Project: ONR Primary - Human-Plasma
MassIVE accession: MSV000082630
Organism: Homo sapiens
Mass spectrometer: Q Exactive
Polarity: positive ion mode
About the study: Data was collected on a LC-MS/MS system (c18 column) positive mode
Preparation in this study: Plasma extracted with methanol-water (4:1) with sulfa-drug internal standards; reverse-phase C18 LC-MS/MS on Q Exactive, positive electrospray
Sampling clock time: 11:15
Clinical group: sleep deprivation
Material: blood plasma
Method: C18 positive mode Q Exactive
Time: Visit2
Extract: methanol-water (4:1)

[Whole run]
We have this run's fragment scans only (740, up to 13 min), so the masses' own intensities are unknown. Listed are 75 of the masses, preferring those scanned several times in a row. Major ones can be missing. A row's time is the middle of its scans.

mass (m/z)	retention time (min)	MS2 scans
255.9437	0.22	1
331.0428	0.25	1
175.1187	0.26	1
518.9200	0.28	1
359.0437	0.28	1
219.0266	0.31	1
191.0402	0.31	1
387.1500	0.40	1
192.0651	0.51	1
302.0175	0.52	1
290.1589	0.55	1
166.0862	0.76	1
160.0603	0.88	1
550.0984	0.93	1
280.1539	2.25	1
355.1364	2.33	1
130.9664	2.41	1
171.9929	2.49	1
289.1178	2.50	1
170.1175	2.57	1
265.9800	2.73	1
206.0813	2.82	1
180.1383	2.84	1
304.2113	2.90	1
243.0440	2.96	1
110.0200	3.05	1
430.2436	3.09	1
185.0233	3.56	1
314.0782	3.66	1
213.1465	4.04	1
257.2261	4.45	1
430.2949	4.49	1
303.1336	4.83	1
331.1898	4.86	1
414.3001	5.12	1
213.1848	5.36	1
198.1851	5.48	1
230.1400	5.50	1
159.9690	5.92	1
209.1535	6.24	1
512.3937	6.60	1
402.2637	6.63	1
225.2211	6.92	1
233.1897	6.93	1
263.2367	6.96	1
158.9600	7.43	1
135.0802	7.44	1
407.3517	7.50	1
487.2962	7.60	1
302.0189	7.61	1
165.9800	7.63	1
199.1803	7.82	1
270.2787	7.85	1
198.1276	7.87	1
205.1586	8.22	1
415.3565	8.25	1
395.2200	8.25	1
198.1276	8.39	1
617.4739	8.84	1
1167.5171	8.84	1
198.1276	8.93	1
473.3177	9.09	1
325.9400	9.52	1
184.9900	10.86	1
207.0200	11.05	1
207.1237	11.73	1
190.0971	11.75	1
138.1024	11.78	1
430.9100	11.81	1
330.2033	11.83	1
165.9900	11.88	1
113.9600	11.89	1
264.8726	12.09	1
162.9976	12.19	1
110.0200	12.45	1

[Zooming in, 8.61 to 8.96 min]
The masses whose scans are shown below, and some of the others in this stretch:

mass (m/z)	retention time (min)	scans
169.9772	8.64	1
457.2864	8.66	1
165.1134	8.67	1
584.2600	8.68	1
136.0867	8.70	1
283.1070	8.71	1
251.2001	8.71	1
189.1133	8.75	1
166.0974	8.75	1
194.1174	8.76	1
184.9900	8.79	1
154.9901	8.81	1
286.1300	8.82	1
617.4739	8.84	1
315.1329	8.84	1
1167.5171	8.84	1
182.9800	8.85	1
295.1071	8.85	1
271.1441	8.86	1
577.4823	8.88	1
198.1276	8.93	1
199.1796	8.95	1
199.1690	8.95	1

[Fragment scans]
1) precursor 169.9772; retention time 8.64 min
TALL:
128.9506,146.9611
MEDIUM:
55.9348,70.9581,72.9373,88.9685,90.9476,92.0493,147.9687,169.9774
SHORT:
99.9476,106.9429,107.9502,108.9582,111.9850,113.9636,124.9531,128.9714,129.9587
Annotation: Likely inorganic or metal-containing ion.

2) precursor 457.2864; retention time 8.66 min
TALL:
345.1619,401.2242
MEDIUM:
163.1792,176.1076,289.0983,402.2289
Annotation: Likely formula C28H41O3P ([M+H]+, ion C28H42O3P+).
Peak assignments: 289.0983: C16H18O3P+ (C12H24 lost) | 345.1619: C20H26O3P+ (C8H16 lost) | 401.2242: C24H34O3P+ (C4H8 lost)
Candidates for C28H41O3P [M+H]+, with the chance of each: 27% CC(C)(C)c1cc(C(C)(C)C)c2op(O)oc3c(C(C)(C)C)cc(C(C)(C)C)cc3c2c1 | 73% something else

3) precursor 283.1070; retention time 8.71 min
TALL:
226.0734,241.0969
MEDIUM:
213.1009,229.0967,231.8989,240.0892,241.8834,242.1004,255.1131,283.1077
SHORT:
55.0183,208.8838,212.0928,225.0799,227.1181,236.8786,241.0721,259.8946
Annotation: Best ion formula, uncertain: C16H15N2O3+. A better scan would help confirm this.
Peak assignments: 55.0183: C3H3O+ | 226.0734: C13H10N2O2+• | 229.0967: C13H13N2O2+ (C3H2O lost) | 240.0892: C14H12N2O2+• | 241.0969: C14H13N2O2+ (C2H2O lost) | 255.1131: C15H15N2O2+ (CO lost) | 283.1077: C16H15N2O3+ precursor

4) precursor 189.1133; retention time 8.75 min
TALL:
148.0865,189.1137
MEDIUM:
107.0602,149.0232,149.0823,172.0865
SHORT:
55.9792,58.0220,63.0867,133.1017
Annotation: Composition C10H13N4+; not identified further. A better scan would help confirm this.
Peak assignments: 107.0602: C6H7N2+ (C4H6N2 lost) | 148.0865: C8H10N3+ (C2H3N lost) | 149.0823: C7H9N4+ (C3H4 lost) | 172.0865: C10H10N3+ (NH3 lost) | 189.1137: C10H13N4+ precursor

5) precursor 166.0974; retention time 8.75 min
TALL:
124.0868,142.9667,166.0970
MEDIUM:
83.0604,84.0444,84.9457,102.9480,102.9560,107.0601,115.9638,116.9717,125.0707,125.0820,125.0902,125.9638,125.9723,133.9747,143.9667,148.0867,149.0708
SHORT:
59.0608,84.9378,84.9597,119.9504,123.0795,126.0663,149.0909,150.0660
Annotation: Likely formula C8H11N3O ([M+H]+, ion C8H12N3O+).
Peak assignments: 83.0604: C4H7N2+ (C4H5NO lost) | 84.0444: C4H6NO+ (C4H6N2 lost) | 107.0601: C6H7N2+ (C2H5NO lost) | 124.0868: C6H10N3+ (C2H2O lost) | 125.0707: C6H9N2O+ (C2H3N lost) | 148.0867: C8H10N3+ (H2O lost) | 149.0708: C8H9N2O+ (NH3 lost) | 166.0970: C8H12N3O+ precursor

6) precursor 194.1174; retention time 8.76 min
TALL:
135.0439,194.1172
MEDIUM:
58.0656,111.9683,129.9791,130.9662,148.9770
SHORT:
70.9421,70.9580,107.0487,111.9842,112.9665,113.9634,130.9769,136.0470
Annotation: Tentatively (4-carboxyphenyl)methyl-trimethylazanium, C[N+](C)(C)Cc1ccc(C(=O)O)cc1 (C11H16NO2, [M]+).
Peak assignments: 58.0656: C3H8N+ (C8H8O2 lost) | 107.0487: C7H7O+ (C4H9NO lost) | 135.0439: C8H7O2+ (C3H9N lost) | 194.1172: C11H16NO2+ precursor
Candidates for C11H16NO2 [M]+, with the chance of each: 53% (4-carboxyphenyl)methyl-trimethylazanium, C[N+](C)(C)Cc1ccc(C(=O)O)cc1 | 47% something else

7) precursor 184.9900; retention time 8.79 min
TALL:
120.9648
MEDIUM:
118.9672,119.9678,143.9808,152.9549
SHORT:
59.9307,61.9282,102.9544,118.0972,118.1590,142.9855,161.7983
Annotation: Likely inorganic or metal-containing ion.

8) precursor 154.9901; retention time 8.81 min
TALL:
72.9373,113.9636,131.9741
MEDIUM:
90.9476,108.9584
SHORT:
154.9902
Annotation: Likely inorganic or metal-containing ion.

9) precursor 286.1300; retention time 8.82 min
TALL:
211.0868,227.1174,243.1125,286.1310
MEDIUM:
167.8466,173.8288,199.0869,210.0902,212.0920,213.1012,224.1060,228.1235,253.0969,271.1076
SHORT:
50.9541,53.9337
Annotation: Likely metal adduct ion.

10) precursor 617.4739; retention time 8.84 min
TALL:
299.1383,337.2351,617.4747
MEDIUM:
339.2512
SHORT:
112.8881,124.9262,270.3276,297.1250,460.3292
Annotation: Best ion formula, uncertain: C36H66NaO6+. A better scan would help confirm this.
Peak assignments: 337.2351: C18H34NaO4+ | 339.2512: C18H36NaO4+ | 617.4747: C36H66NaO6+ precursor

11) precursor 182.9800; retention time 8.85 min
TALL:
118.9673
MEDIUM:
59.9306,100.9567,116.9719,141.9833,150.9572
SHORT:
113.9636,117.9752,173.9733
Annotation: Likely inorganic or metal-containing ion.

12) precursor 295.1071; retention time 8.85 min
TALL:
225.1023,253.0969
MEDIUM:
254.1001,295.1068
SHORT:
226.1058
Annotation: Best ion formula, uncertain: C17H15N2O3+.
Peak assignments: 225.1023: C14H13N2O+ (C3H2O2 lost) | 253.0969: C15H13N2O2+ (C2H2O lost) | 295.1068: C17H15N2O3+ precursor

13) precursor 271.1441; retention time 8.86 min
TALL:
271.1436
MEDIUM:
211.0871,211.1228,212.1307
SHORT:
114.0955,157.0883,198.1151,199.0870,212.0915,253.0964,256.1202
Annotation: Best ion formula, uncertain: C16H19N2O2+. A better scan would help confirm this.
Peak assignments: 199.0870: C12H11N2O+ (C4H8O lost) | 211.0871: C13H11N2O+ (C3H8O lost) | 211.1228: C14H15N2+ (C2H4O2 lost) | 212.1307: C14H16N2+• | 271.1436: C16H19N2O2+ precursor

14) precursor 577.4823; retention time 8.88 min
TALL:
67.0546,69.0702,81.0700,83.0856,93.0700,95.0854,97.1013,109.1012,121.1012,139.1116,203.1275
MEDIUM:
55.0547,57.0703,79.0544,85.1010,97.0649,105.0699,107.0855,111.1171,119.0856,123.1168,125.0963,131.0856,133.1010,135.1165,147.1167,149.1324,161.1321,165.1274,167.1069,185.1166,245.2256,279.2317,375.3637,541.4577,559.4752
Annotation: Tentatively the lipid FA 36:3;O4 (C36H66O6, [M+H-H2O]+).
Peak assignments: 55.0547: C4H7+ | 57.0703: C4H9+ | 67.0546: C5H7+ | 69.0702: C5H9+ | 79.0544: C6H7+ | 81.0700: C6H9+ | 83.0856: C6H11+ | 85.1010: C6H13+ | 93.0700: C7H9+ | 95.0854: C7H11+ | 97.0649: C6H9O+ | 97.1013: C7H13+ | 105.0699: C8H9+ | 107.0855: C8H11+ | 109.1012: C8H13+ | 111.1171: C8H15+ | 119.0856: C9H11+ | 121.1012: C9H13+ | 123.1168: C9H15+ | 125.0963: C8H13O+ | 131.0856: C10H11+ | 133.1010: C10H13+ | 135.1165: C10H15+ | 139.1116: C9H15O+ | 147.1167: C11H15+ | 149.1324: C11H17+ | 161.1321: C12H17+ | 165.1274: C11H17O+ | 167.1069: C10H15O2+ | 185.1166: C10H17O3+ | 203.1275: C10H19O4+ | 245.2256: C18H29+ | 279.2317: C18H31O2+

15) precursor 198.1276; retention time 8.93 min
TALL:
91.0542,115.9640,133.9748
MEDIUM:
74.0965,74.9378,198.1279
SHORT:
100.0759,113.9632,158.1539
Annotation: Composition C14H16N+; not identified further. Some main peaks are unassigned, so the spectrum may be mixed.

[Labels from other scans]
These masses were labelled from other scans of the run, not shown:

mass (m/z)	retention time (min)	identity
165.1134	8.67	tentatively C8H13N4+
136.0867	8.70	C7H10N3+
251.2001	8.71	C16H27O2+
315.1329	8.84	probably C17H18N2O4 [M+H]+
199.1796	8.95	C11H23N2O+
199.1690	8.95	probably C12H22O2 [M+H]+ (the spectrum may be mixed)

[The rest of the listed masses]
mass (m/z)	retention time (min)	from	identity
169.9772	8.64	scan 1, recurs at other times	probably an inorganic or metal-containing ion (perhaps background, or a peak's tail)
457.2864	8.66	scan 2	probably C28H41O3P [M+H]+
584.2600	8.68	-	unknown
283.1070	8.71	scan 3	tentatively C16H15N2O3+
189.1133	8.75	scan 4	probably C10H13N4+
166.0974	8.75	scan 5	probably C8H11N3O [M+H]+
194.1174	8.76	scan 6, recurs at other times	tentatively (4-carboxyphenyl)methyl-trimethylazanium, C11H16NO2 [M]+, usually a lab contaminant (perhaps background, or a peak's tail)
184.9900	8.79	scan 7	probably an inorganic or metal-containing ion
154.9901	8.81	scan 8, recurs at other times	probably an inorganic or metal-containing ion (perhaps background, or a peak's tail)
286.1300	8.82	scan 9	probably a metal adduct ion
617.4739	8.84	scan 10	tentatively C36H66NaO6+
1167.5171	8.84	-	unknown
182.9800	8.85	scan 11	probably an inorganic or metal-containing ion
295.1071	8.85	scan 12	tentatively C17H15N2O3+
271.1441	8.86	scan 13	tentatively C16H19N2O2+
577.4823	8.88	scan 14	tentatively FA 36:3;O4, C36H66O6 [M+H-H2O]+
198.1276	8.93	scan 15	probably C14H16N+ (the spectrum may be mixed)